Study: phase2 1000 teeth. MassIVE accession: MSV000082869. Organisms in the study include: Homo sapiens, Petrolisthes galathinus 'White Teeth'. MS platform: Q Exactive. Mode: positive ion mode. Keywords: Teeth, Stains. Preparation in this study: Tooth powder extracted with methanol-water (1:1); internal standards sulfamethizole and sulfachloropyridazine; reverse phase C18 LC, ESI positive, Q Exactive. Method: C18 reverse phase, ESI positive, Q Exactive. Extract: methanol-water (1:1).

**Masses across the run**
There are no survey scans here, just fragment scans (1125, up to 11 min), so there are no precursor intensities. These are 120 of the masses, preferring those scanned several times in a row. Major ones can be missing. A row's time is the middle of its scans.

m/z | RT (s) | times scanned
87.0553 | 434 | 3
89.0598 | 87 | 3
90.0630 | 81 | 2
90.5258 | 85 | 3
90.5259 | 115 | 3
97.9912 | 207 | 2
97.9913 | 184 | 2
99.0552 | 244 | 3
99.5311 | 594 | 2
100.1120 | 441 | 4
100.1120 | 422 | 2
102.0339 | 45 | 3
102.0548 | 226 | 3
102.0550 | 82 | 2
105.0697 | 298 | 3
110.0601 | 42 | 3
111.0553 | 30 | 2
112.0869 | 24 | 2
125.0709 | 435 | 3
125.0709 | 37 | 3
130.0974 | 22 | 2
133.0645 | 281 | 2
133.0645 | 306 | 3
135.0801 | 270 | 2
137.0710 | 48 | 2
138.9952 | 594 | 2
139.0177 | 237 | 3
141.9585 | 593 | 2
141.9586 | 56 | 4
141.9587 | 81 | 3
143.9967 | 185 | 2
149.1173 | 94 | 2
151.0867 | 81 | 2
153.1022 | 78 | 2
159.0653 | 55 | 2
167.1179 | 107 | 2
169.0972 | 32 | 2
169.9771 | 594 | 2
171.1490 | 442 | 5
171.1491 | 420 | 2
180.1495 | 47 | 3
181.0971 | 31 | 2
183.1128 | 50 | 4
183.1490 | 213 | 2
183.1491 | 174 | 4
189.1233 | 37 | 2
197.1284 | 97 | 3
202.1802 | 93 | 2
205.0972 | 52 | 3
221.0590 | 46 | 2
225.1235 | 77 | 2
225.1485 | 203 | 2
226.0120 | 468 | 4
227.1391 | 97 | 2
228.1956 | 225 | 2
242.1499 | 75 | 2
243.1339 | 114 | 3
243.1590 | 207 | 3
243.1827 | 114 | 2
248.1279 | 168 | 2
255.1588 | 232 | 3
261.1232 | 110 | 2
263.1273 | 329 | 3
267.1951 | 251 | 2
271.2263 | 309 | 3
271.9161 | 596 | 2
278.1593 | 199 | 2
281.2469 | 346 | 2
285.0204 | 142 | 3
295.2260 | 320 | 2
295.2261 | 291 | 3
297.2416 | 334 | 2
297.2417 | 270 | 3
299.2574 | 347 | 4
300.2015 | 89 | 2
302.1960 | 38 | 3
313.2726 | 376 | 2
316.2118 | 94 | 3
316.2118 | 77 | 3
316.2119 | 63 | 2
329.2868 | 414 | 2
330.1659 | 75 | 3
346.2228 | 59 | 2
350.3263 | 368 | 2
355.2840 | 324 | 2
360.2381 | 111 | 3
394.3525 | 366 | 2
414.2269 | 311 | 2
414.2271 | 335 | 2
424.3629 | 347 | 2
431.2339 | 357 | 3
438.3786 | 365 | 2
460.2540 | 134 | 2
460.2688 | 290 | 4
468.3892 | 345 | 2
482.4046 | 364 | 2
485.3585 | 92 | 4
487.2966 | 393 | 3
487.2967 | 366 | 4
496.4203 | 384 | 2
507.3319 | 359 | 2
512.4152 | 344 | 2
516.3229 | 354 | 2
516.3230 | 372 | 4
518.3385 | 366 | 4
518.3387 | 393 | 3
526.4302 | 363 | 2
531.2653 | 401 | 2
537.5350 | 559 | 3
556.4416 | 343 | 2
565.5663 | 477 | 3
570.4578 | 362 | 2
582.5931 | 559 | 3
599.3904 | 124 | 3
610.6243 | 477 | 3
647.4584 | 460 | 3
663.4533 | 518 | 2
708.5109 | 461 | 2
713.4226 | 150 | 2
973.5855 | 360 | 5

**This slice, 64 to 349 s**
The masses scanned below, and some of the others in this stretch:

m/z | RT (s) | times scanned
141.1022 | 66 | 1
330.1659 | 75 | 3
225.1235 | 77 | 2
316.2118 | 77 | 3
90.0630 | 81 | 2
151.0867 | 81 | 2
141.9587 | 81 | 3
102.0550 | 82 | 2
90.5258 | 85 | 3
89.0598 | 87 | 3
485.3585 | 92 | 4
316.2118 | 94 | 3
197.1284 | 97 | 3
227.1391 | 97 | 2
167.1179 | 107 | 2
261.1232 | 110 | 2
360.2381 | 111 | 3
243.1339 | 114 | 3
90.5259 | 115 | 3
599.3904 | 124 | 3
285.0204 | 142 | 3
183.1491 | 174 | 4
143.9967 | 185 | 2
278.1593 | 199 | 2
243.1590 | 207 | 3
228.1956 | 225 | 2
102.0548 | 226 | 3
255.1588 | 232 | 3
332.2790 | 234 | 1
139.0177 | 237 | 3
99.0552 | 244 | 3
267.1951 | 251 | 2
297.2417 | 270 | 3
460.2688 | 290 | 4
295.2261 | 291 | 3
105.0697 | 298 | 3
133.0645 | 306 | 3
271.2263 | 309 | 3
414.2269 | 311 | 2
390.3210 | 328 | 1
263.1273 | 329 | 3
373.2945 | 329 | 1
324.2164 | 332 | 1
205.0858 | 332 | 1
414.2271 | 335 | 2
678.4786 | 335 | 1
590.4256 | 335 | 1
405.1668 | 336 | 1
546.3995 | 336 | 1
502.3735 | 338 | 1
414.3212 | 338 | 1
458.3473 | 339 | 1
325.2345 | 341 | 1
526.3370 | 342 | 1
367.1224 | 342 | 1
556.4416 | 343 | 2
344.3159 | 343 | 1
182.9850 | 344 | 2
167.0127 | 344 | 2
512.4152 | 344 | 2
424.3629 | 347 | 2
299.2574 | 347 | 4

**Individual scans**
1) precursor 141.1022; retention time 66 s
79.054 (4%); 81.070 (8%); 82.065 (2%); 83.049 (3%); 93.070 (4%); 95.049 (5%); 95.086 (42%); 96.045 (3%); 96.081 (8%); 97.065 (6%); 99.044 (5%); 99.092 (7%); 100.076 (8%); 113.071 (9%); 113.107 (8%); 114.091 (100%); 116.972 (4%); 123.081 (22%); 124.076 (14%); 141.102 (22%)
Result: Composition C7H13N2O+; not identified further.
Assigned peaks:
  141.102 precursor
  124.076 C7H10NO+
  114.091 C6H12NO+
  113.107 C6H13N2+
  113.071 C5H9N2O+
  100.076 C5H10NO+
  99.092 C5H11N2+
  97.065 C6H9O+
  96.081 C6H10N+
  95.049 C6H7O+
  81.070 C6H9+
  79.054 C6H7+

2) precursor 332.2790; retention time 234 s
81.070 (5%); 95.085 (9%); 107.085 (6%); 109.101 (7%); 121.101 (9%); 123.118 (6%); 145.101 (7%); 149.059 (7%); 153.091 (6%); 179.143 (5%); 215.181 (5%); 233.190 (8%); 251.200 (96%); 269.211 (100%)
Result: Composition C18H38NO4+; not identified further. Class: Fatty Acyls.
Assigned peaks:
  269.211 C16H29O3+
  251.200 C16H27O2+
  233.190 C16H25O+
  179.143 C12H19O+
  153.091 C9H13O2+
  145.101 C11H13+
  123.118 C9H15+
  121.101 C9H13+
  109.101 C8H13+
  107.085 C8H11+
  95.085 C7H11+
  81.070 C6H9+

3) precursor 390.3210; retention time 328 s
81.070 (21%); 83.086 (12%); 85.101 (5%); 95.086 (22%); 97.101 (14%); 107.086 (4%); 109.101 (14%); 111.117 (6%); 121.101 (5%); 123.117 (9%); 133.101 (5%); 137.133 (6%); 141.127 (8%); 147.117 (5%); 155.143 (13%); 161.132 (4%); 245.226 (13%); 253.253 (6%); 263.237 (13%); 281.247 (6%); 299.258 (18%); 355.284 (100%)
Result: Likely the lipid MG 18:1;O (C21H40O5, [M+NH4]+).
Assigned peaks:
  355.284 C21H39O4+
  299.258 C18H35O3+
  281.247 C18H33O2+
  263.237 C18H31O+
  253.253 C17H33O+
  245.226 C18H29+
  155.143 C10H19O+
  147.117 C11H15+
  141.127 C9H17O+
  137.133 C10H17+
  133.101 C10H13+
  123.117 C9H15+
  121.101 C9H13+
  111.117 C8H15+
  109.101 C8H13+
  97.101 C7H13+
  95.086 C7H11+
  85.101 C6H13+
  83.086 C6H11+
  81.070 C6H9+

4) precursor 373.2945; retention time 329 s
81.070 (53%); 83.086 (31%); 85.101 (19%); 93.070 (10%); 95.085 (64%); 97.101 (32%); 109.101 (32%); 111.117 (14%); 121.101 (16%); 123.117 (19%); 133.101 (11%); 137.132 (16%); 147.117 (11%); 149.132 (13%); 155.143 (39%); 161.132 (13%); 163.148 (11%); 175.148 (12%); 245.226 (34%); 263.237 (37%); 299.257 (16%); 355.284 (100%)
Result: Appears at about the same time as scan 3, and together they fit one molecule, C21H40O5, as [M+NH4]+ there and [M+H]+ here. Tentatively the lipid MG 18:1;O (C21H40O5, [M+H]+).
Assigned peaks:
  355.284 C21H39O4+
  299.257 C18H35O3+
  263.237 C18H31O+
  245.226 C18H29+
  175.148 C13H19+
  163.148 C12H19+
  161.132 C12H17+
  155.143 C10H19O+
  149.132 C11H17+
  147.117 C11H15+
  137.132 C10H17+
  133.101 C10H13+
  123.117 C9H15+
  121.101 C9H13+
  111.117 C8H15+
  109.101 C8H13+
  97.101 C7H13+
  95.085 C7H11+
  93.070 C7H9+
  85.101 C6H13+
  83.086 C6H11+
  81.070 C6H9+

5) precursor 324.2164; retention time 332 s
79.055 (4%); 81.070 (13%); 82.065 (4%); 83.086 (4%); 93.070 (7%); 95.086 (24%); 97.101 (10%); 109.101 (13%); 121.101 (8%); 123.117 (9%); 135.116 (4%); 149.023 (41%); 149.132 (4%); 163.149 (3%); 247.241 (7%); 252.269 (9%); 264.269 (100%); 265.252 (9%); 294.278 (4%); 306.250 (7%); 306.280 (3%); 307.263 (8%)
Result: Ion formula probably C18H30NO4+.

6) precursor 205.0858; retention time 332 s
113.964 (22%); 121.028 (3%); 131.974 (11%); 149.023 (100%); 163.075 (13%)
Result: Likely Monobutyl phthalate, CCCCOC(=O)c1ccccc1C(=O)O (C12H14O4, [M+H-H2O]+).
Assigned peaks:
  163.075 C10H11O2+
  149.023 C8H5O3+ (*C(=O)c1ccccc1C(=O)O)
Structure candidates for C12H14O4 [M+H-H2O]+, most likely first:
  72% Monobutyl phthalate, CCCCOC(=O)c1ccccc1C(=O)O
  28% none of these

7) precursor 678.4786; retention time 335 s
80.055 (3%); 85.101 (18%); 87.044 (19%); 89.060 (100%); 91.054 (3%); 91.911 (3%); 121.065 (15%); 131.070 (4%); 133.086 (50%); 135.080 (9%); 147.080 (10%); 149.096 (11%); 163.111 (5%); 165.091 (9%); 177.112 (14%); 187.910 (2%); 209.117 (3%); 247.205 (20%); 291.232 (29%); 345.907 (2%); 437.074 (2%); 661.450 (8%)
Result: Tentatively CCCCCCCCCc1ccc(OCCOCCOCCOCCOCCOCCOCCOCCOCCOCCO)cc1 or a related isomer (C35H64O11, [M+NH4]+).
Assigned peaks:
  661.450 C35H65O11+
  291.232 C19H31O2+
  247.205 C17H27O+
  177.112 C8H17O4+
  165.091 C10H13O2+
  163.111 C11H15O+
  149.096 C10H13O+
  147.080 C10H11O+
  135.080 C9H11O+
  133.086 C6H13O3+
  131.070 C6H11O3+
  121.065 C8H9O+
  89.060 C4H9O2+
  87.044 C4H7O2+
  85.101 C6H13+
Structure candidates for C35H64O11 [M+NH4]+, most likely first:
  18% CCCCCCCCCc1ccc(OCCOCCOCCOCCOCCOCCOCCOCCOCCOCCO)cc1
  14% CCCCCCC(C)(C)c1ccc(OCCOCCOCCOCCOCCOCCOCCOCCOCCOCCO)cc1
  6% CC(C)CC(C)CC(C)c1ccc(OCCOCCOCCOCCOCCOCCOCCOCCOCCOCCO)cc1
  62% none of these

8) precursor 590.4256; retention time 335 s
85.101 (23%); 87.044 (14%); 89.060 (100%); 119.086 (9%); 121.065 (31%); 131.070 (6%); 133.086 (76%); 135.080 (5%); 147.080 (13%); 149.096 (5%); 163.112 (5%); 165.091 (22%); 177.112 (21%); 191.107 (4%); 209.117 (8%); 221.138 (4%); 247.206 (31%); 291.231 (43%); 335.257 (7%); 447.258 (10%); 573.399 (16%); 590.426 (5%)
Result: Tentatively CCCCCCCCCc1ccc(OCCOCCOCCOCCOCCOCCOCCOCCO)cc1 or a related isomer (C31H56O9, [M+NH4]+).
Assigned peaks:
  590.426 precursor
  573.399 C31H57O9+
  447.258 C22H39O9+
  291.231 C19H31O2+
  247.206 C17H27O+
  209.117 C12H17O3+
  191.107 C12H15O2+
  165.091 C10H13O2+
  163.112 C11H15O+
  149.096 C10H13O+
  147.080 C10H11O+
  135.080 C9H11O+
  131.070 C6H11O3+
  121.065 C8H9O+
  119.086 C9H11+
  87.044 C4H7O2+
  85.101 C6H13+
Structure candidates for C31H56O9 [M+NH4]+, most likely first:
  30% CCCCCCCCCc1ccc(OCCOCCOCCOCCOCCOCCOCCOCCO)cc1
  20% CCCCCCC(C)(C)c1ccc(OCCOCCOCCOCCOCCOCCOCCOCCO)cc1
  50% none of these

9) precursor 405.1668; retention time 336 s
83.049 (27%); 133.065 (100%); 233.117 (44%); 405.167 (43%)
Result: Ion formula probably C23H26NaO5+. A better scan would help confirm this.
Assigned peaks:
  405.167 precursor
  233.117 C14H17O3+
  133.065 C9H9O+
  83.049 C5H7O+
Structure candidates for C23H26O5 [M+Na]+, most likely first:
  13% COc1ccc(C2CC(=O)c3c(OC)cc(OC)c(CC=C(C)C)c3O2)cc1
  87% none of these

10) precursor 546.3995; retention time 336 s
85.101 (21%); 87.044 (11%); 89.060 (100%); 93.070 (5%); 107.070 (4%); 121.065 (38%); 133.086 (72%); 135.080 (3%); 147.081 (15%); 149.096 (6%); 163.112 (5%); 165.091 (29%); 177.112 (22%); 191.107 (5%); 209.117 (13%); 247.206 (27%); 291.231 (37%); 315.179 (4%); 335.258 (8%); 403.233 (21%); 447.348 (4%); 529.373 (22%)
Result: Tentatively CCCCCCCCCc1ccc(OCCOCCOCCOCCOCCOCCOCCO)cc1 or a related isomer (C29H52O8, [M+NH4]+).
Assigned peaks:
  529.373 C29H53O8+
  403.233 C20H35O8+
  291.231 C19H31O2+
  247.206 C17H27O+
  209.117 C12H17O3+
  191.107 C12H15O2+
  165.091 C10H13O2+
  163.112 C11H15O+
  149.096 C10H13O+
  147.081 C10H11O+
  121.065 C8H9O+
  93.070 C7H9+
  87.044 C4H7O2+
  85.101 C6H13+
Structure candidates for C29H52O8 [M+NH4]+, most likely first:
  22% CCCCCCCCCc1ccc(OCCOCCOCCOCCOCCOCCOCCO)cc1
  18% CCCCCCC(C)(C)c1ccc(OCCOCCOCCOCCOCCOCCOCCO)cc1
  60% none of these

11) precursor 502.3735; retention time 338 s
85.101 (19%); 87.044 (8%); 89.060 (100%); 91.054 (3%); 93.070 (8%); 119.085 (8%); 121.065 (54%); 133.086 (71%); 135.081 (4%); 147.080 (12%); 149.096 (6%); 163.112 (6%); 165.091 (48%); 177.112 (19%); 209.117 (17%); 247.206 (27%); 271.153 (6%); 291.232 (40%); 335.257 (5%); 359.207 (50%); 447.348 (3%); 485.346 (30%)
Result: Ion C27H52NO7+, likely [M+NH4]+ of C27H48O7; structure open. Class: Benzene and substituted derivatives.
Assigned peaks:
  485.346 C27H49O7+
  359.207 C18H31O7+
  271.153 C14H23O5+
  247.206 C17H27O+
  209.117 C12H17O3+
  165.091 C10H13O2+
  163.112 C11H15O+
  149.096 C10H13O+
  147.080 C10H11O+
  135.081 C9H11O+
  121.065 C8H9O+
  119.085 C9H11+
  93.070 C7H9+
  87.044 C4H7O2+
  85.101 C6H13+
Structure candidates for C27H48O7 [M+NH4]+, most likely first:
  21% CCCCCCC(C)(C)c1ccc(OCCOCCOCCOCCOCCOCCO)cc1
  14% CCCCCCCCCc1ccc(OCCOCCOCCOCCOCCOCCO)cc1
  65% none of these

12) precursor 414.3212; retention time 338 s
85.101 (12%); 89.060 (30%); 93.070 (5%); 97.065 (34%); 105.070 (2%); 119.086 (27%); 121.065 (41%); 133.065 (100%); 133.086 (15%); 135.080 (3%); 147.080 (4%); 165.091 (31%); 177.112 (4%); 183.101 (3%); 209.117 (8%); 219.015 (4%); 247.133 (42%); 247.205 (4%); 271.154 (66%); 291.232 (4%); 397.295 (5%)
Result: Ion C23H44NO5+, likely [M+NH4]+ of C23H40O5; structure open.
Assigned peaks:
  397.295 C23H41O5+
  271.154 C14H23O5+
  209.117 C12H17O3+
  165.091 C10H13O2+
  133.065 C9H9O+
  121.065 C8H9O+
  119.086 C9H11+
  97.065 C6H9O+
  93.070 C7H9+
  85.101 C6H13+
Structure candidates for C23H40O5 [M+NH4]+, most likely first:
  28% nonoxynol 4, CCCCCCCCCc1ccc(OCCOCCOCCOCCO)cc1
  24% CCCCCCC(C)(C)c1ccc(OCCOCCOCCOCCO)cc1
  48% none of these

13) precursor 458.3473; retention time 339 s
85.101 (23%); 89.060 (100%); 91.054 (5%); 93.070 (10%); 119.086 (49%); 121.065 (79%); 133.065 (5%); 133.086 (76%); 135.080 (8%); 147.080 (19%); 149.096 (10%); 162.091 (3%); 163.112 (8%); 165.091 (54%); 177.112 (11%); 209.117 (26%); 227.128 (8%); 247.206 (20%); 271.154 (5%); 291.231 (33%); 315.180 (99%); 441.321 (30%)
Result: Ion C25H48NO6+, likely [M+NH4]+ of C25H44O6; structure open. Class: Benzene and substituted derivatives.
Assigned peaks:
  441.321 C25H45O6+
  315.180 C16H27O6+
  271.154 C14H23O5+
  247.206 C17H27O+
  227.128 C12H19O4+
  209.117 C12H17O3+
  165.091 C10H13O2+
  163.112 C11H15O+
  149.096 C10H13O+
  147.080 C10H11O+
  135.080 C9H11O+
  133.065 C9H9O+
  121.065 C8H9O+
  119.086 C9H11+
  93.070 C7H9+
  91.054 C7H7+
  85.101 C6H13+
Structure candidates for C25H44O6 [M+NH4]+, most likely first:
  28% CCCCCCC(C)(C)c1ccc(OCCOCCOCCOCCOCCO)cc1
  14% CCCCCCCCCc1ccc(OCCOCCOCCOCCOCCO)cc1
  58% none of these

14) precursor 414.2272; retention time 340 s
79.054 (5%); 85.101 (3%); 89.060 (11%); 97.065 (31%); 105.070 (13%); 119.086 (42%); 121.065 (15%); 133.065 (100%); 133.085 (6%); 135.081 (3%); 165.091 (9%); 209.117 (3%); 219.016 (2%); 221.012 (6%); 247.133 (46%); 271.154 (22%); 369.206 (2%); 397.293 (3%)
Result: Ion C24H32NO5+, likely [M+NH4]+ of C24H28O5; structure open.
Assigned peaks:
  271.154 C14H23O5+
  247.133 C15H19O3+
  165.091 C10H13O2+
  133.065 C9H9O+
  121.065 C8H9O+
  119.086 C9H11+
  105.070 C8H9+
  97.065 C6H9O+
  79.054 C6H7+

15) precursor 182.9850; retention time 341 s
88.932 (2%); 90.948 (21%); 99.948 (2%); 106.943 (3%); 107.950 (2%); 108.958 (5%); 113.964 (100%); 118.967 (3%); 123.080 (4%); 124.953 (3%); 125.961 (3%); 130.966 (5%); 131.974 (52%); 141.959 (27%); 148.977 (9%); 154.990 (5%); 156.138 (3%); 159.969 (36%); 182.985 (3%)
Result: Reads as inorganic or metal-containing ion.

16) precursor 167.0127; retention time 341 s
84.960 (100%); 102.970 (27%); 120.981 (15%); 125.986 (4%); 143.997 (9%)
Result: Reads as inorganic or metal-containing ion.

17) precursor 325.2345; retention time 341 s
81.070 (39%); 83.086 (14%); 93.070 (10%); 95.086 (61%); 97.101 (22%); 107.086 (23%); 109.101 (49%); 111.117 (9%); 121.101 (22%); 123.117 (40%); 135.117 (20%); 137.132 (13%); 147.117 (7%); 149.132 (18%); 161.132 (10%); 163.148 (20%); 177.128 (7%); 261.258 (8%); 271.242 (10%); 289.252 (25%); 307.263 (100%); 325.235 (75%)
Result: By mass alone: 123.117 C9H15+, 121.101 C9H13+, 111.117 C8H15+, 109.101 C8H13+, 107.086 C8H11+, 97.101 C7H13+, 95.086 C7H11+, 93.070 C7H9+, 83.086 C6H11+, 81.070 C6H9+. No formula scored well. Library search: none.

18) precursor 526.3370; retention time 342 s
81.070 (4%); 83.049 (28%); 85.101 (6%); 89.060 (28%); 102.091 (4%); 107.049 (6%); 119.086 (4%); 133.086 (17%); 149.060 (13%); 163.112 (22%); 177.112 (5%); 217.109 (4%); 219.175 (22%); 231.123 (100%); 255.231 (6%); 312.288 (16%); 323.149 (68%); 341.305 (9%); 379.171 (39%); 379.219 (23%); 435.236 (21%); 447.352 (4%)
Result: Ion formula probably C28H48NO8+.
Assigned peaks:
  341.305 C21H41O3+
  323.149 C17H23O6+
  312.288 C19H38NO2+
  255.231 C16H31O2+
  231.123 C11H19O5+
  219.175 C15H23O+
  163.112 C11H15O+
  149.060 C9H9O2+
  119.086 C9H11+
  107.049 C7H7O+
  85.101 C6H13+
  83.049 C5H7O+
  81.070 C6H9+

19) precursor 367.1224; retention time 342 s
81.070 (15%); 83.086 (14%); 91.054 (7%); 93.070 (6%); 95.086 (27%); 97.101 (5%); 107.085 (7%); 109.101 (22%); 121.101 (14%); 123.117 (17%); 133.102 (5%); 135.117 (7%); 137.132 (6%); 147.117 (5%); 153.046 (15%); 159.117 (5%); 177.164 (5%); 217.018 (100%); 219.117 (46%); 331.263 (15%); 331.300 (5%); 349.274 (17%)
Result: Ion formula probably C20H25Cl2O2+.
Assigned peaks:
  219.117 C17H15+
  217.018 C10H11Cl2O+
  177.164 C13H21+
  159.117 C12H15+
  153.046 C9H10Cl+
  147.117 C11H15+
  137.132 C10H17+
  135.117 C10H15+
  133.102 C10H13+
  123.117 C9H15+
  121.101 C9H13+
  109.101 C8H13+
  107.085 C8H11+
  97.101 C7H13+
  95.086 C7H11+
  93.070 C7H9+
  91.054 C7H7+
  83.086 C6H11+
  81.070 C6H9+

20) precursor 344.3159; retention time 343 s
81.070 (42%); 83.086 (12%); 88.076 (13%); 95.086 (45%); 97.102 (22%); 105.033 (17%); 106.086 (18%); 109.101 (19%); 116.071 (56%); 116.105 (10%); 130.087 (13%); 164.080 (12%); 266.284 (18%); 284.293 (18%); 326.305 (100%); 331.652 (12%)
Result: Likely the lipid Cer 20:0;O2 (C20H41NO3, [M+H]+).
Assigned peaks:
  326.305 C20H40NO2+
  266.284 C18H36N+
  130.087 C6H12NO2+
  116.071 C5H10NO2+
  109.101 C8H13+
  106.086 C4H12NO2+
  97.102 C7H13+
  95.086 C7H11+
  88.076 C4H10NO+
  83.086 C6H11+
  81.070 C6H9+

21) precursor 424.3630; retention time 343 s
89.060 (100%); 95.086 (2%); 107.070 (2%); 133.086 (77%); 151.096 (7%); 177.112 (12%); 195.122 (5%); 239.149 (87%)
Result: [M+NH4]+ of C22H46O6; probably Laureth-5, CCCCCCCCCCCCOCCOCCOCCOCCOCCO or a near isomer. Class: Organooxygen compounds.
Assigned peaks:
  239.149 C10H23O6+
  195.122 C8H19O5+
  151.096 C6H15O4+
Structure candidates for C22H46O6 [M+NH4]+, most likely first:
  49% Laureth-5, CCCCCCCCCCCCOCCOCCOCCOCCOCCO
  17% CCCCCCCCCCC(C)OCCOCCOCCOCCOCCO
  9% CCCCCCCCCC(CC)OCCOCCOCCOCCOCCO
  4% CCCCCCCC(CCCC)OCCOCCOCCOCCOCCO
  21% none of these

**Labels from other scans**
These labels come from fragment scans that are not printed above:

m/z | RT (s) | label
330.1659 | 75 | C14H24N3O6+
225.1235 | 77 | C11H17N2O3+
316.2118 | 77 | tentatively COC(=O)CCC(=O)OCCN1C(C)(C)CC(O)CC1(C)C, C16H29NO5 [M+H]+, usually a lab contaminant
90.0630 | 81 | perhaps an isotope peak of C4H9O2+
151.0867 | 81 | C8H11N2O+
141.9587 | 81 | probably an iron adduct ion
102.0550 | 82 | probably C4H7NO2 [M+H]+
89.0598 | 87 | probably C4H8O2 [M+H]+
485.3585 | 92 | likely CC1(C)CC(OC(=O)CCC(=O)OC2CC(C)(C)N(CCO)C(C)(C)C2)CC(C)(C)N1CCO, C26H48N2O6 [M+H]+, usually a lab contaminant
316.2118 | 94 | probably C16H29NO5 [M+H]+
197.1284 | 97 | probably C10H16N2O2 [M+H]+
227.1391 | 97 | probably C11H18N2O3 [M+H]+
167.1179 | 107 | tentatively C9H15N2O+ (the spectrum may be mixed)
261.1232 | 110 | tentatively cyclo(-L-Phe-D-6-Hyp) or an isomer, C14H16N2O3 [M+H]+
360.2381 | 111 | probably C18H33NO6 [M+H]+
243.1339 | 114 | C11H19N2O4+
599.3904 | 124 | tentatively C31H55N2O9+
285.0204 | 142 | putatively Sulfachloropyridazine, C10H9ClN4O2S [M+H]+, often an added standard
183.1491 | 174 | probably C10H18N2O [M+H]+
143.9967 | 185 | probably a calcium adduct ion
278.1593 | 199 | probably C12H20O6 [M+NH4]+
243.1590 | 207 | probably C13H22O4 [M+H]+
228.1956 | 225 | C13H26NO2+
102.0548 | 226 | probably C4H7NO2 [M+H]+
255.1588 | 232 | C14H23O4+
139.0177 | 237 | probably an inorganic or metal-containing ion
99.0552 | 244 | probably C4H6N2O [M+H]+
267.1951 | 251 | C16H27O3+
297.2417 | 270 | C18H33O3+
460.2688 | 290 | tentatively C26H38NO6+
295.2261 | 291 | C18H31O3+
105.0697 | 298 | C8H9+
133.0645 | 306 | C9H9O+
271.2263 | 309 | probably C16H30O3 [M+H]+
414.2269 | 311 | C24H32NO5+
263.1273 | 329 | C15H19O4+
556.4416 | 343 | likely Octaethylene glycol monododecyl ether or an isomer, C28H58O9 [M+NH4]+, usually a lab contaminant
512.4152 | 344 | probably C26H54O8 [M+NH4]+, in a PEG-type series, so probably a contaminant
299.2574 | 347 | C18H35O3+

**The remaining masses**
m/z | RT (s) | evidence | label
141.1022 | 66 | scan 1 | C7H13N2O+
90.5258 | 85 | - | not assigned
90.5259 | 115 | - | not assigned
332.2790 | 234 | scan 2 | C18H38NO4+
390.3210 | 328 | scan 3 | likely MG 18:1;O, C21H40O5 [M+NH4]+
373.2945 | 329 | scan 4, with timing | probably [M+H]+ of the molecule that gives 390.3210 (likely MG 18:1;O)
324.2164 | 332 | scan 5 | tentatively C18H30NO4+
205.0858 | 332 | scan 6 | likely Monobutyl phthalate, C12H14O4 [M+H-H2O]+, usually a lab contaminant
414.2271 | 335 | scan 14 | probably C24H28O5 [M+NH4]+
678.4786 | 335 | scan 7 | tentatively CCCCCCCCCc1ccc(OCCOCCOCCOCCOCCOCCOCCOCCOCCOCCO)cc1 or an isomer, C35H64O11 [M+NH4]+, usually a lab contaminant
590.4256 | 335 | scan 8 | tentatively CCCCCCCCCc1ccc(OCCOCCOCCOCCOCCOCCOCCOCCO)cc1 or an isomer, C31H56O9 [M+NH4]+, usually a lab contaminant
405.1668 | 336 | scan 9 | tentatively C23H26NaO5+
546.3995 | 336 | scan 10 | tentatively CCCCCCCCCc1ccc(OCCOCCOCCOCCOCCOCCOCCO)cc1 or an isomer, C29H52O8 [M+NH4]+, usually a lab contaminant
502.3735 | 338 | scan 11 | probably C27H48O7 [M+NH4]+, in a PEG-type series, so probably a contaminant
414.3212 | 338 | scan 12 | probably C23H40O5 [M+NH4]+, in a PEG-type series, so probably a contaminant
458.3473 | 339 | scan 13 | probably C25H44O6 [M+NH4]+, in a PEG-type series, so probably a contaminant
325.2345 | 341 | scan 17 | not assigned
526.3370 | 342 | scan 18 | tentatively C28H48NO8+
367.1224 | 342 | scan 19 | tentatively C20H25Cl2O2+
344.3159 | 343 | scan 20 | likely Cer 20:0;O2, C20H41NO3 [M+H]+
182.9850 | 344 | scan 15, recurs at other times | probably an inorganic or metal-containing ion (perhaps background, or a peak's tail)
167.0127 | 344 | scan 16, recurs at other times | probably an inorganic or metal-containing ion (perhaps background, or a peak's tail)
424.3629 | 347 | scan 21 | likely Laureth-5 or an isomer, C22H46O6 [M+NH4]+, usually a lab contaminant

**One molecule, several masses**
- At 328 s, 2 masses probably come from one molecule, likely MG 18:1;O (C21H40O5): 390.3210 [M+NH4]+ and 373.2945 [M+H]+.